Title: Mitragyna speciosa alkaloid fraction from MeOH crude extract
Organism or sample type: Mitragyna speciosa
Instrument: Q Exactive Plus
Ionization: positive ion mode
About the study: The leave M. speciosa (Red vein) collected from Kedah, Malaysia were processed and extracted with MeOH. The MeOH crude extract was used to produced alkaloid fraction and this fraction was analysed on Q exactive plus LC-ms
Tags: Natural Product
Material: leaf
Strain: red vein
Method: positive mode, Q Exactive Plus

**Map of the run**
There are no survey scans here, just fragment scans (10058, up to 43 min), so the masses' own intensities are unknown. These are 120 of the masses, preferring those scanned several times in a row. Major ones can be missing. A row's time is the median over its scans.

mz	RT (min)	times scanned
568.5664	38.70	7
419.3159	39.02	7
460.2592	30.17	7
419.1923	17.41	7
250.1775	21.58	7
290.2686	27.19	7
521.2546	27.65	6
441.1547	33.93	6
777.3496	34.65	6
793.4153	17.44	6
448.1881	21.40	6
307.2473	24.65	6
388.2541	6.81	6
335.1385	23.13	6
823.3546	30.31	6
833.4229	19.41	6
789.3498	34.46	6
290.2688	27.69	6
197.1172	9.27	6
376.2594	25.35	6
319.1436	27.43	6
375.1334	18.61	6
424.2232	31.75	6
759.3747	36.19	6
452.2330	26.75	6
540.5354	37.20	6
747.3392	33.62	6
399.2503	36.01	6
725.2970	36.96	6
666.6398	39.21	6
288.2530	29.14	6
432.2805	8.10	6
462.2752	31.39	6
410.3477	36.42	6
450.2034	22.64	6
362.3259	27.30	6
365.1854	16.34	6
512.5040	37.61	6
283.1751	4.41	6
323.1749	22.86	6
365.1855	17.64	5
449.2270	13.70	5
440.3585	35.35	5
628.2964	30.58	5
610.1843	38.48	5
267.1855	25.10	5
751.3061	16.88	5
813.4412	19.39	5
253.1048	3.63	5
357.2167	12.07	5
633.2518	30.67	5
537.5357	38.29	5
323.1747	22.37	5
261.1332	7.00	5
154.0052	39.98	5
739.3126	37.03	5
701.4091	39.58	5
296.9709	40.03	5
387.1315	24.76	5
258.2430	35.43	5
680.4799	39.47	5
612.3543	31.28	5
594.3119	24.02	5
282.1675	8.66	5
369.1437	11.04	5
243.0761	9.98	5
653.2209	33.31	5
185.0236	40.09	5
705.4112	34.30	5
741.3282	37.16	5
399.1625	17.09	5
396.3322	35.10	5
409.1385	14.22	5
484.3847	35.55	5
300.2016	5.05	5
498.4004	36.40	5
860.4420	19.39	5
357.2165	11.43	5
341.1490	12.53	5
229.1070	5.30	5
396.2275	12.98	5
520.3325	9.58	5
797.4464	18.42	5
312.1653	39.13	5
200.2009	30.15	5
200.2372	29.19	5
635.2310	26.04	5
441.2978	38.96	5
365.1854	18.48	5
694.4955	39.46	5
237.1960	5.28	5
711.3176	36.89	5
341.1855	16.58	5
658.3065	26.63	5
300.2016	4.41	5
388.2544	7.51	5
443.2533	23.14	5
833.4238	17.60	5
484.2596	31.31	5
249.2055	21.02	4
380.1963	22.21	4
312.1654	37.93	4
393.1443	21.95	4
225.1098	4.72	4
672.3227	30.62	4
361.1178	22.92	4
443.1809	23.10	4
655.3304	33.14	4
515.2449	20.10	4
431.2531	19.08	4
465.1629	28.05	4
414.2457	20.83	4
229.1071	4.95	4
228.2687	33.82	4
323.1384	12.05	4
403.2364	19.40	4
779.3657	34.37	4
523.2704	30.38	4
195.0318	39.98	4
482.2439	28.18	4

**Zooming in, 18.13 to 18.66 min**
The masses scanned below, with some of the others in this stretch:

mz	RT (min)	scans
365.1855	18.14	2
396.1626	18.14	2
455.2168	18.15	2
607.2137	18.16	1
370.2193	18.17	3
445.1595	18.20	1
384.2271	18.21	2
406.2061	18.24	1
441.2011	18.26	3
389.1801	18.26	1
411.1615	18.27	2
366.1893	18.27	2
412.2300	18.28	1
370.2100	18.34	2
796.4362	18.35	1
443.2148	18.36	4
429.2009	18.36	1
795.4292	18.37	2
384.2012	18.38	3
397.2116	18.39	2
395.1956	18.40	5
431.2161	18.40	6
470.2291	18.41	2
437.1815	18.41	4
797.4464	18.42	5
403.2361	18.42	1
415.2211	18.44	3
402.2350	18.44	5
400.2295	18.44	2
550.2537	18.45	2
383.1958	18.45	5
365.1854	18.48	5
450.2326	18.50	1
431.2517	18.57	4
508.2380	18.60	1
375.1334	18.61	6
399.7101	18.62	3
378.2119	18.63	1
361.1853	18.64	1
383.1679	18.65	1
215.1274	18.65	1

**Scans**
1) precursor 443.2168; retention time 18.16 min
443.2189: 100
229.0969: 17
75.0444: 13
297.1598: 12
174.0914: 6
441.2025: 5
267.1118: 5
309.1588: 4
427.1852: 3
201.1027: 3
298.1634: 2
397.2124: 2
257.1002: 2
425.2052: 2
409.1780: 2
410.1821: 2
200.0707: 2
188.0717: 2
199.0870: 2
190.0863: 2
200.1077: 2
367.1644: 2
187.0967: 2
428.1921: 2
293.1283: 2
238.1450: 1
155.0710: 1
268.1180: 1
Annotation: Best ion formula, uncertain: C24H31N2O6+.
Peaks: 75.0444: C3H7O2+ | 155.0710: C8H11O3+ | 174.0914: C11H12NO+ | 187.0967: C9H15O4+ | 188.0717: C11H10NO2+ | 190.0863: C11H12NO2+ | 199.0870: C12H11N2O+ | 200.0707: C12H10NO2+ | 200.1077: C13H14NO+ | 201.1027: C12H13N2O+ | 229.0969: C13H13N2O2+ | 238.1450: C13H20NO3+ | 267.1118: C16H15N2O2+ | 293.1283: C18H17N2O2+ | 297.1598: C18H21N2O2+ | 309.1588: C19H21N2O2+ | 367.1644: C21H23N2O4+ (loss of C3H8O2) | 397.2124: C23H29N2O4+ (loss of CH2O2) | 409.1780: C23H25N2O5+ | 410.1821: C23H26N2O5+• | 425.2052: C24H29N2O5+ (loss of H2O) | 427.1852: C23H27N2O6+ (loss of CH4) | 443.2189: C24H31N2O6+ precursor

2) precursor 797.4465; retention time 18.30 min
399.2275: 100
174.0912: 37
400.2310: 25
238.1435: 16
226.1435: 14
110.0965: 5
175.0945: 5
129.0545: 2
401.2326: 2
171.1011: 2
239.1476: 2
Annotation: Likely Mitragynine, CCC1CN2CCc3c([nH]c4cccc(OC)c34)C2CC1C(=COC)C(=O)OC (C23H30N2O4, [2M+H]+). This ion alone may not settle the call.
Peaks: 110.0965: C7H12N+ | 174.0912: C11H12NO+ | 226.1435: C12H20NO3+ | 238.1435: C13H20NO3+ | 399.2275: C23H31N2O4+

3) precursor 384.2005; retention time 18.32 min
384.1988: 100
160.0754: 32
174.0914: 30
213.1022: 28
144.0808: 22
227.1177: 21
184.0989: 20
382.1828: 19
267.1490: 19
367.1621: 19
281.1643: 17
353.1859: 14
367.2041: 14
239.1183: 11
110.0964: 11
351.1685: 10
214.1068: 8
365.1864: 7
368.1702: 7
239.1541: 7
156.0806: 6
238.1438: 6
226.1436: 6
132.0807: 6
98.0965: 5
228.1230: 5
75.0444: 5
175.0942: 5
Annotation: Ion C22H27N2O4+, likely [M+H]+ of C22H26N2O4; structure open. What was isolated is the M+1 isotope of that ion.

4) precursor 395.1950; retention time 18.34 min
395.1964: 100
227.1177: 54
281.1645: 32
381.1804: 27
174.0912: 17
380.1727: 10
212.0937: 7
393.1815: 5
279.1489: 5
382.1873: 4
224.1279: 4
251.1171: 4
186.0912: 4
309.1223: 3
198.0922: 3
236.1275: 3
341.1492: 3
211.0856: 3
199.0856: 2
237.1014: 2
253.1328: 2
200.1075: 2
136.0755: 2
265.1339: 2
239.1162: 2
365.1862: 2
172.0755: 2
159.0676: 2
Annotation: Ion C23H27N2O4+, likely [M+H]+ of C23H26N2O4; structure open.
Peaks: 174.0912: C11H12NO+ | 186.0912: C12H12NO+ | 198.0922: C13H12NO+ | 199.0856: C12H11N2O+ | 211.0856: C13H11N2O+ | 212.0937: C13H12N2O+• | 224.1279: C12H18NO3+ | 227.1177: C14H15N2O+ | 236.1275: C13H18NO3+ | 237.1014: C15H13N2O+ | 251.1171: C16H15N2O+ | 279.1489: C18H19N2O+ | 281.1645: C18H21N2O+ | 309.1223: C18H17N2O3+ (loss of C5H10O) | 341.1492: C19H21N2O4+ (loss of C4H6) | 380.1727: C22H24N2O4+• | 381.1804: C22H25N2O4+ (loss of CH2) | 395.1964: C23H27N2O4+ precursor

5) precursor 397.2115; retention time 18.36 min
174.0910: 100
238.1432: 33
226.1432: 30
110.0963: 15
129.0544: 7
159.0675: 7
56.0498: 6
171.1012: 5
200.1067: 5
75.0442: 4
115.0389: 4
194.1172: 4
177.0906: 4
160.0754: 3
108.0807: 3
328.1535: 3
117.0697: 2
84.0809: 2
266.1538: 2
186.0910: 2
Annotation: The ion is C23H29N2O4+. May be an in-source fragment.
Peaks: 56.0498: C3H6N+ | 75.0442: C3H7O2+ | 110.0963: C7H12N+ | 129.0544: C6H9O3+ | 171.1012: C9H15O3+ | 174.0910: C11H12NO+ | 200.1067: C13H14NO+ | 226.1432: C12H20NO3+ | 238.1432: C13H20NO3+

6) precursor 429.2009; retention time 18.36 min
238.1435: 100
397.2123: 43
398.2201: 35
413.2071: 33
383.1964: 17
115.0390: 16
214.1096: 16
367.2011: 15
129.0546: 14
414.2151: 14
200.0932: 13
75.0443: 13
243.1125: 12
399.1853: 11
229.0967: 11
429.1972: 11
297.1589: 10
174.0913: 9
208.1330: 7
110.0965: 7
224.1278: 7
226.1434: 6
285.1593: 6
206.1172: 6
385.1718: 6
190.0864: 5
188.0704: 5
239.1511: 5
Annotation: Ion C23H29N2O6+, likely [M+H]+ of C23H28N2O6; structure open.
Peaks: 75.0443: C3H7O2+ | 110.0965: C7H12N+ | 115.0390: C5H7O3+ | 129.0546: C6H9O3+ | 174.0913: C11H12NO+ | 188.0704: C11H10NO2+ | 190.0864: C11H12NO2+ | 206.1172: C12H16NO2+ | 208.1330: C12H18NO2+ | 214.1096: C13H14N2O+• | 224.1278: C12H18NO3+ | 226.1434: C12H20NO3+ | 229.0967: C13H13N2O2+ | 238.1435: C13H20NO3+ | 243.1125: C14H15N2O2+ | 285.1593: C17H21N2O2+ | 297.1589: C18H21N2O2+ | 367.2011: C22H27N2O3+ (loss of CH2O3) | 383.1964: C22H27N2O4+ (loss of CH2O2) | 429.1972: C23H29N2O6+ precursor

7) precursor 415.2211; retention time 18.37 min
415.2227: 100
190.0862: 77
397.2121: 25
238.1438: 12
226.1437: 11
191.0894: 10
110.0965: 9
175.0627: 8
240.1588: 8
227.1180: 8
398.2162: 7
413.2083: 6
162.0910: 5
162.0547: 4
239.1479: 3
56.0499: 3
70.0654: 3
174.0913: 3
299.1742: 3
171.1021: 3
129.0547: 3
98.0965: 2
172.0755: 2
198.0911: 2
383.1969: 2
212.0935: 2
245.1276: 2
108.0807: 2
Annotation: [M+H]+, C23H30N2O5, CCC1CN2CCC3(O)C(=Nc4cccc(OC)c43)C2CC1C(=COC)C(=O)OC, 7-Hydroxymitragynine [level 2].
Peaks: 98.0965: C6H12N+ | 110.0965: C7H12N+ | 129.0547: C6H9O3+ | 162.0547: C9H8NO2+ | 162.0910: C10H12NO+ | 171.1021: C9H15O3+ | 172.0755: C11H10NO+ | 174.0913: C11H12NO+ | 175.0627: C10H9NO2+• | 190.0862: C11H12NO2+ | 226.1437: C12H20NO3+ | 227.1180: C14H15N2O+ | 238.1438: C13H20NO3+ | 240.1588: C13H22NO3+ | 299.1742: C18H23N2O2+ (piece *C1CC2C3=Nc4cccc(OC)c4C3(O)CCN2CC1CC) | 397.2121: C23H29N2O4+ (loss of H2O) | 415.2227: C23H31N2O5+ precursor

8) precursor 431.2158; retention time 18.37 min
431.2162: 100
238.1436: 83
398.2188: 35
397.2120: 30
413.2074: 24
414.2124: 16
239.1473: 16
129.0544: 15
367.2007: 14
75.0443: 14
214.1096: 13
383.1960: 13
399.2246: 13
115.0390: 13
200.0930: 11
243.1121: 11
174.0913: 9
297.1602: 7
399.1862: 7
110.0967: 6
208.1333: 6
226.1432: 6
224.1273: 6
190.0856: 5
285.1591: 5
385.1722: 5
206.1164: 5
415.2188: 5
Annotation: Tentatively CCC1CN2CCC3(OO)C(=Nc4cccc(OC)c43)C2CC1C(=COC)C(=O)OC or a related isomer (C23H30N2O6, [M+H]+).
Peaks: 75.0443: C3H7O2+ | 110.0967: C7H12N+ | 115.0390: C5H7O3+ | 129.0544: C6H9O3+ | 174.0913: C11H12NO+ | 190.0856: C11H12NO2+ | 200.0930: C9H14NO4+ | 206.1164: C12H16NO2+ | 208.1333: C12H18NO2+ | 214.1096: C13H14N2O+• | 224.1273: C12H18NO3+ | 226.1432: C12H20NO3+ | 238.1436: C13H20NO3+ | 243.1121: C14H15N2O2+ | 285.1591: C17H21N2O2+ | 297.1602: C18H21N2O2+ | 367.2007: C22H27N2O3+ (loss of CH2O2 + H2O) | 383.1960: C22H27N2O4+ (loss of CH4O2) | 413.2074: C23H29N2O5+ (loss of H2O) | 431.2162: C23H31N2O6+ precursor
Candidates for C23H30N2O6 [M+H]+, with the chance of each: CCC1CN2CCC3(OO)C(=Nc4cccc(OC)c43)C2CC1C(=COC)C(=O)OC (0.17) | not listed (0.83)

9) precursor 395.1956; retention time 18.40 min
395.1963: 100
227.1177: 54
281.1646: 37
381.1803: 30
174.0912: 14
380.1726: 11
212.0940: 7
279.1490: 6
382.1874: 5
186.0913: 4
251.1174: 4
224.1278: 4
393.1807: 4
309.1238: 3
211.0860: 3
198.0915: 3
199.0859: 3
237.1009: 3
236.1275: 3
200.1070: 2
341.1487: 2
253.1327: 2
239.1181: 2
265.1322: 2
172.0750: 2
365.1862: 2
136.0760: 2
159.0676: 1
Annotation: The ion is C23H27N2O4+.
Peaks: 174.0912: C11H12NO+ | 186.0913: C12H12NO+ | 198.0915: C13H12NO+ | 199.0859: C12H11N2O+ | 200.1070: C13H14NO+ | 211.0860: C13H11N2O+ | 212.0940: C13H12N2O+• | 224.1278: C12H18NO3+ | 227.1177: C14H15N2O+ | 236.1275: C13H18NO3+ | 237.1009: C15H13N2O+ | 251.1174: C16H15N2O+ | 279.1490: C18H19N2O+ | 281.1646: C18H21N2O+ | 309.1238: C18H17N2O3+ (loss of C5H10O) | 341.1487: C19H21N2O4+ (loss of C4H6) | 380.1726: C22H24N2O4+• | 381.1803: C22H25N2O4+ (loss of CH2) | 395.1963: C23H27N2O4+ precursor
Candidates, with the chance of each: C=CC1CN2CCC3=c4c(OC)cccc4=NC3=C2CC1C(=COC)C(=O)OC as [M+H]+ (0.16) | C=CC1C[N+]2([O-])CCc3c([nH]c4cccc(OC)c34)C2CC1C(=COC)C(=O)OC as [M+H-H2O]+ (0.09) | not listed (0.75)

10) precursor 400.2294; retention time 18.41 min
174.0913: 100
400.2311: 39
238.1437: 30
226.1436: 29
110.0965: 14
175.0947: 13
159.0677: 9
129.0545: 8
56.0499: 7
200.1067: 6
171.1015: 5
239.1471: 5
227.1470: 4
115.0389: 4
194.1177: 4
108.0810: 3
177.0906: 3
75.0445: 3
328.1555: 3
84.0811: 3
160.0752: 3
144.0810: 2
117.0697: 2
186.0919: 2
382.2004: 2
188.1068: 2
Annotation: Small ions: 110.0965 C7H12N+, 56.0499 C3H6N+.

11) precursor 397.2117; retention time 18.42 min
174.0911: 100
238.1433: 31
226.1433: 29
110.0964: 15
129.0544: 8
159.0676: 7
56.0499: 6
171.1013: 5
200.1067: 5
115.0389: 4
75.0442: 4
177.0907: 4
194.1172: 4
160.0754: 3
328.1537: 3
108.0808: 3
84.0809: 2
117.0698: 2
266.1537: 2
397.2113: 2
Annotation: The ion is C23H29N2O4+. May be an in-source fragment.
Peaks: 56.0499: C3H6N+ | 110.0964: C7H12N+ | 129.0544: C6H9O3+ | 171.1013: C9H15O3+ | 174.0911: C11H12NO+ | 200.1067: C13H14NO+ | 226.1433: C12H20NO3+ | 238.1433: C13H20NO3+ | 397.2113: C23H29N2O4+ precursor

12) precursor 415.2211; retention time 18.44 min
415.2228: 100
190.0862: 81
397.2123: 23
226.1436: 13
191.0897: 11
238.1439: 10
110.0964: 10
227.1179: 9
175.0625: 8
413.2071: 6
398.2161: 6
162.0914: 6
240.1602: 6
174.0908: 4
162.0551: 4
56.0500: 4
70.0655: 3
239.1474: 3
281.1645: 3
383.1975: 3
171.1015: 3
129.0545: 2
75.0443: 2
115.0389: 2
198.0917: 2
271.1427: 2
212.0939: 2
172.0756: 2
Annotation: C23H30N2O5, seen as [M+H]+. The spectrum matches 7-Hydroxymitragynine, CCC1CN2CCC3(O)C(=Nc4cccc(OC)c43)C2CC1C(=COC)C(=O)OC (MSI level 2).
Peaks: 110.0964: C7H12N+ | 129.0545: C6H9O3+ | 162.0551: C9H8NO2+ | 162.0914: C10H12NO+ | 171.1015: C9H15O3+ | 172.0756: C11H10NO+ | 174.0908: C11H12NO+ | 190.0862: C11H12NO2+ | 226.1436: C12H20NO3+ | 227.1179: C14H15N2O+ | 238.1439: C13H20NO3+ | 240.1602: C13H22NO3+ | 271.1427: C16H19N2O2+ | 281.1645: C18H21N2O+ | 397.2123: C23H29N2O4+ (loss of H2O) | 415.2228: C23H31N2O5+ precursor

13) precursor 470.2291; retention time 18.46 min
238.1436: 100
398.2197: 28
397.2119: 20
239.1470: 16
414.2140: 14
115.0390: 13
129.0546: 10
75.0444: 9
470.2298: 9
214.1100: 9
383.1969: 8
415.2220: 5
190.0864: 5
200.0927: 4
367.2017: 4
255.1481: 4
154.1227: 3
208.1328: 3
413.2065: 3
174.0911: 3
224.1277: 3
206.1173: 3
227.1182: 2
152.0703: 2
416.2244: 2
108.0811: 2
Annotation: Best ion formula, uncertain: C25H32N3O6+.
Peaks: 75.0444: C3H7O2+ | 115.0390: C5H7O3+ | 129.0546: C6H9O3+ | 190.0864: C11H12NO2+ | 200.0927: C9H14NO4+ | 238.1436: C13H20NO3+ | 383.1969: C22H27N2O4+ (loss of C3H5NO2) | 397.2119: C23H29N2O4+ (loss of C2H3NO2) | 398.2197: C23H30N2O4+• | 414.2140: C23H30N2O5+• | 415.2220: C23H31N2O5+ (loss of C2HNO) | 470.2298: C25H32N3O6+ precursor

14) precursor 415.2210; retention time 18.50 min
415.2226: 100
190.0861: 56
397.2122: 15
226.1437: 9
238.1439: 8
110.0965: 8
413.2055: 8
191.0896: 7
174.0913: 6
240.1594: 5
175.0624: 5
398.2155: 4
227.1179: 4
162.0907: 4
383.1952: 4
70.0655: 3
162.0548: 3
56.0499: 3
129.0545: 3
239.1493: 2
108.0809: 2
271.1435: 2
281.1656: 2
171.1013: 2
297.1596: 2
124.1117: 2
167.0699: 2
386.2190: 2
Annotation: C23H30N2O5, [M+H]+: 7-Hydroxymitragynine or an isomer (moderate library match). CCC1CN2CCC3(O)C(=Nc4cccc(OC)c43)C2CC1C(=COC)C(=O)OC.
Peaks: 110.0965: C7H12N+ | 124.1117: C8H14N+ | 129.0545: C6H9O3+ | 162.0548: C9H8NO2+ | 162.0907: C10H12NO+ | 171.1013: C9H15O3+ | 174.0913: C11H12NO+ | 190.0861: C11H12NO2+ | 226.1437: C12H20NO3+ | 227.1179: C14H15N2O+ | 238.1439: C13H20NO3+ | 240.1594: C13H22NO3+ | 271.1435: C16H19N2O2+ | 281.1656: C18H21N2O+ | 397.2122: C23H29N2O4+ (loss of H2O) | 415.2226: C23H31N2O5+ precursor

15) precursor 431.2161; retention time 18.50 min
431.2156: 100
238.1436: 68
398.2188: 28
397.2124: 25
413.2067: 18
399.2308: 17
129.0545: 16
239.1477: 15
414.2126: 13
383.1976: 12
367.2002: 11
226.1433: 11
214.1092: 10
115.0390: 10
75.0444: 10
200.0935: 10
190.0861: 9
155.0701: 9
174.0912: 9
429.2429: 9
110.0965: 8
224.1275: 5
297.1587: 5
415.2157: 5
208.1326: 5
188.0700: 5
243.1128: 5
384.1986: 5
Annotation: Tentatively CCC1CN2CCC3(OO)C(=Nc4cccc(OC)c43)C2CC1C(=COC)C(=O)OC or a related isomer (C23H30N2O6, [M+H]+).
Peaks: 75.0444: C3H7O2+ | 110.0965: C7H12N+ | 115.0390: C5H7O3+ | 129.0545: C6H9O3+ | 155.0701: C8H11O3+ | 174.0912: C11H12NO+ | 188.0700: C11H10NO2+ | 190.0861: C11H12NO2+ | 200.0935: C12H12N2O+• | 208.1326: C12H18NO2+ | 214.1092: C13H14N2O+• | 224.1275: C12H18NO3+ | 226.1433: C12H20NO3+ | 238.1436: C13H20NO3+ | 243.1128: C14H15N2O2+ | 297.1587: C18H21N2O2+ | 367.2002: C22H27N2O3+ (loss of CH2O2 + H2O) | 383.1976: C22H27N2O4+ (loss of CH4O2) | 413.2067: C23H29N2O5+ (loss of H2O) | 431.2156: C23H31N2O6+ precursor
Candidates for C23H30N2O6 [M+H]+, with the chance of each: CCC1CN2CCC3(OO)C(=Nc4cccc(OC)c43)C2CC1C(=COC)C(=O)OC (0.17) | not listed (0.83)

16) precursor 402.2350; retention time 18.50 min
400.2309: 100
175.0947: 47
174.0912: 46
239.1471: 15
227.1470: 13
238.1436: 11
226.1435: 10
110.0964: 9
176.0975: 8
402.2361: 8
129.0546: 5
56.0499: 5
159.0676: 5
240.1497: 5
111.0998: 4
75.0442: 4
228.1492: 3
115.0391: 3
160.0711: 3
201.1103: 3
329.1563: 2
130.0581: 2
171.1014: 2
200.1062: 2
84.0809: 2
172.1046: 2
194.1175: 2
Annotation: Small ions: 110.0964 C7H12N+, 56.0499 C3H6N+.

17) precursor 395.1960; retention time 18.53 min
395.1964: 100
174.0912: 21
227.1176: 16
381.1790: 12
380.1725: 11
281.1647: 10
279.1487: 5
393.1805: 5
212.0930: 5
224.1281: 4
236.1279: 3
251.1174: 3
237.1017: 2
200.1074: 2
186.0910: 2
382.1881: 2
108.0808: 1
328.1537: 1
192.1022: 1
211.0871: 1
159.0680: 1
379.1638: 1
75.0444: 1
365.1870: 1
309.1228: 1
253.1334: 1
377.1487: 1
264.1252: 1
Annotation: Ion C23H27N2O4+, likely [M+H]+ of C23H26N2O4; structure open.
Peaks: 75.0444: C3H7O2+ | 108.0808: C7H10N+ | 174.0912: C11H12NO+ | 186.0910: C12H12NO+ | 192.1022: C11H14NO2+ | 200.1074: C13H14NO+ | 211.0871: C13H11N2O+ | 212.0930: C10H14NO4+ | 224.1281: C12H18NO3+ | 227.1176: C14H15N2O+ | 236.1279: C13H18NO3+ | 237.1017: C15H13N2O+ | 251.1174: C16H15N2O+ | 253.1334: C16H17N2O+ | 279.1487: C18H19N2O+ | 281.1647: C18H21N2O+ | 309.1228: C18H17N2O3+ (loss of C5H10O) | 328.1537: C19H22NO4+ (loss of C4H5N) | 365.1870: C22H25N2O3+ (loss of CH2O) | 379.1638: C22H23N2O4+ (loss of CH4) | 380.1725: C22H24N2O4+• | 381.1790: C22H25N2O4+ (loss of CH2) | 395.1964: C23H27N2O4+ precursor

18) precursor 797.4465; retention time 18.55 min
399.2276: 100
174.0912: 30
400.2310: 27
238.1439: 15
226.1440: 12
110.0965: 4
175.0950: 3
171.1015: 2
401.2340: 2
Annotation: Likely Mitragynine, CCC1CN2CCc3c([nH]c4cccc(OC)c34)C2CC1C(=COC)C(=O)OC (C23H30N2O4, [2M+H]+). This ion alone may not settle the call.
Peaks: 174.0912: C11H12NO+ | 226.1440: C12H20NO3+ | 238.1439: C13H20NO3+ | 399.2276: C23H31N2O4+

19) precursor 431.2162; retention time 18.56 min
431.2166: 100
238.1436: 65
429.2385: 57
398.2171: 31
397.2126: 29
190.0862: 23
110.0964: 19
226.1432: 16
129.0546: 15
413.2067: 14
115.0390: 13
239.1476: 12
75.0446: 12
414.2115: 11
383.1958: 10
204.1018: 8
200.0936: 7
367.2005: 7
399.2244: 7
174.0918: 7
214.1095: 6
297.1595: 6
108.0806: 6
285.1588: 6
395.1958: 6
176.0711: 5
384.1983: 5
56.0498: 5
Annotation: Tentatively CCC1CN2CCC3(OO)C(=Nc4cccc(OC)c43)C2CC1C(=COC)C(=O)OC or a related isomer (C23H30N2O6, [M+H]+).
Peaks: 56.0498: C3H6N+ | 75.0446: C3H7O2+ | 108.0806: C7H10N+ | 110.0964: C7H12N+ | 115.0390: C5H7O3+ | 129.0546: C6H9O3+ | 174.0918: C11H12NO+ | 176.0711: C10H10NO2+ | 190.0862: C11H12NO2+ | 200.0936: C12H12N2O+• | 204.1018: C12H14NO2+ | 226.1432: C12H20NO3+ | 238.1436: C13H20NO3+ | 285.1588: C17H21N2O2+ | 297.1595: C18H21N2O2+ | 367.2005: C22H27N2O3+ (loss of CH2O2 + H2O) | 383.1958: C22H27N2O4+ (loss of CH4O2) | 395.1958: C23H27N2O4+ (loss of 2 H2O) | 413.2067: C23H29N2O5+ (loss of H2O) | 431.2166: C23H31N2O6+ precursor
Candidates for C23H30N2O6 [M+H]+, with the chance of each: CCC1CN2CCC3(OO)C(=Nc4cccc(OC)c43)C2CC1C(=COC)C(=O)OC (0.17) | not listed (0.83)

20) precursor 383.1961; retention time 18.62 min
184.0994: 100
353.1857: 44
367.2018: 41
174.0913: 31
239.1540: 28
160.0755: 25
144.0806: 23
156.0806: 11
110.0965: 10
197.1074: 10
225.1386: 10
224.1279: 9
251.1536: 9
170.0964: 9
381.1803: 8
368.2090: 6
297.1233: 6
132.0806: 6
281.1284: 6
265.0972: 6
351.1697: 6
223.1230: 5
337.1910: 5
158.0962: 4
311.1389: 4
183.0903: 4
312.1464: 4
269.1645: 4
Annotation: The ion is C22H27N2O4+.
Peaks: 110.0965: C7H12N+ | 132.0806: C9H10N+ | 144.0806: C10H10N+ | 156.0806: C11H10N+ | 158.0962: C11H12N+ | 160.0755: C10H10NO+ | 170.0964: C12H12N+ | 174.0913: C11H12NO+ | 184.0994: C12H12N2+• | 197.1074: C13H13N2+ | 223.1230: C15H15N2+ | 224.1279: C12H18NO3+ | 225.1386: C15H17N2+ | 239.1540: C16H19N2+ | 251.1536: C17H19N2+ | 265.0972: C16H13N2O2+ | 281.1284: C17H17N2O2+ | 297.1233: C17H17N2O3+ (loss of C5H10O) | 311.1389: C18H19N2O3+ (loss of C4H8O) | 337.1910: C21H25N2O2+ (loss of CH2O2) | 351.1697: C21H23N2O3+ (loss of CH4O) | 353.1857: C21H25N2O3+ (loss of CH2O)

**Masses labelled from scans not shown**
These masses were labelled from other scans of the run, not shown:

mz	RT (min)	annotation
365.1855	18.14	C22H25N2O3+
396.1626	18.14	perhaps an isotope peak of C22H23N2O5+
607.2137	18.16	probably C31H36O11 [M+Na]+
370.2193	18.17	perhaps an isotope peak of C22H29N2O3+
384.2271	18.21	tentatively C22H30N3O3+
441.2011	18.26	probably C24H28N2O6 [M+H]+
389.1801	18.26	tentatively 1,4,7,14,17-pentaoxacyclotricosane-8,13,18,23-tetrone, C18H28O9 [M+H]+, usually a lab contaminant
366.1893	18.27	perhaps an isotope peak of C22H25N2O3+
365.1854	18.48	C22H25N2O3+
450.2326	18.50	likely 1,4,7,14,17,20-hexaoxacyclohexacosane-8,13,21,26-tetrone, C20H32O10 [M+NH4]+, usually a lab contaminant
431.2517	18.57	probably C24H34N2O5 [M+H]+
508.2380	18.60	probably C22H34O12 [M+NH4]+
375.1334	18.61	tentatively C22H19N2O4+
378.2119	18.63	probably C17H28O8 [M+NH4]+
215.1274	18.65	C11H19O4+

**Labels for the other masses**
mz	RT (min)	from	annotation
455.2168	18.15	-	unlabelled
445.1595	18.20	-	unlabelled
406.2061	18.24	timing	probably [M+NH4]+ of the molecule that gives 389.1801 (C18H28O9), usually a lab contaminant
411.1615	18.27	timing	probably [M+Na]+ of the molecule that gives 389.1801 (C18H28O9), usually a lab contaminant
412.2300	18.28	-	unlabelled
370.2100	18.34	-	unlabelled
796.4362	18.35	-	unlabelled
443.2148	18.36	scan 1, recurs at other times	tentatively C24H31N2O6+ (perhaps background, or a peak's tail)
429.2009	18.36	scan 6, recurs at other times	probably C23H28N2O6 [M+H]+ (perhaps background, or a peak's tail)
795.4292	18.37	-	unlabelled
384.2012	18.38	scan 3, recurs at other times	perhaps an isotope peak of C22H27N2O4+ (perhaps background, or a peak's tail)
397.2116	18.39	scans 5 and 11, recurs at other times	C23H29N2O4+ (perhaps background, or a peak's tail)
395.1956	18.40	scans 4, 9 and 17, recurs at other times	probably C23H26N2O4 [M+H]+ (perhaps background, or a peak's tail)
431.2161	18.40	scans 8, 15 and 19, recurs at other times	tentatively CCC1CN2CCC3(OO)C(=Nc4cccc(OC)c43)C2CC1C(=COC)C(=O)OC or an isomer, C23H30N2O6 [M+H]+ (perhaps background, or a peak's tail)
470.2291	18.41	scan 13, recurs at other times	tentatively C25H32N3O6+ (perhaps background, or a peak's tail)
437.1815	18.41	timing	probably [M+K]+ of the molecule that gives 797.4464 (likely Mitragynine)
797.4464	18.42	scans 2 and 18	likely Mitragynine, C23H30N2O4 [2M+H]+
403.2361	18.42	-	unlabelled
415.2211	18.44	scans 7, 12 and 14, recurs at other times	putatively 7-Hydroxymitragynine, C23H30N2O5 [M+H]+ (perhaps background, or a peak's tail)
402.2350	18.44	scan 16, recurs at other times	unlabelled (perhaps background, or a peak's tail)
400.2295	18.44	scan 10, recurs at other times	unlabelled (perhaps background, or a peak's tail)
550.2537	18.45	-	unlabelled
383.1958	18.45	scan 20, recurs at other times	C22H27N2O4+ (perhaps background, or a peak's tail)
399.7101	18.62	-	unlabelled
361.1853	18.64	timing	probably [M+H]+ of the molecule that gives 378.2119 (C17H28O8)
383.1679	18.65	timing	probably [M+Na]+ of the molecule that gives 378.2119 (C17H28O8)

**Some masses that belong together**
- At 18.26 min, 3 masses probably come from one molecule, tentatively 1,4,7,14,17-pentaoxacyclotricosane-8,13,18,23-tetrone (C18H28O9), usually a lab contaminant: 389.1801 [M+H]+, 411.1615 [M+Na]+ and 406.2061 [M+NH4]+.
- At 18.42 min, 2 masses probably come from one molecule, likely Mitragynine (C23H30N2O4): 797.4464 [2M+H]+ and 437.1815 [M+K]+.
- At 18.63 min, 3 masses probably come from one molecule, C17H28O8: 378.2119 [M+NH4]+, 361.1853 [M+H]+ and 383.1679 [M+Na]+.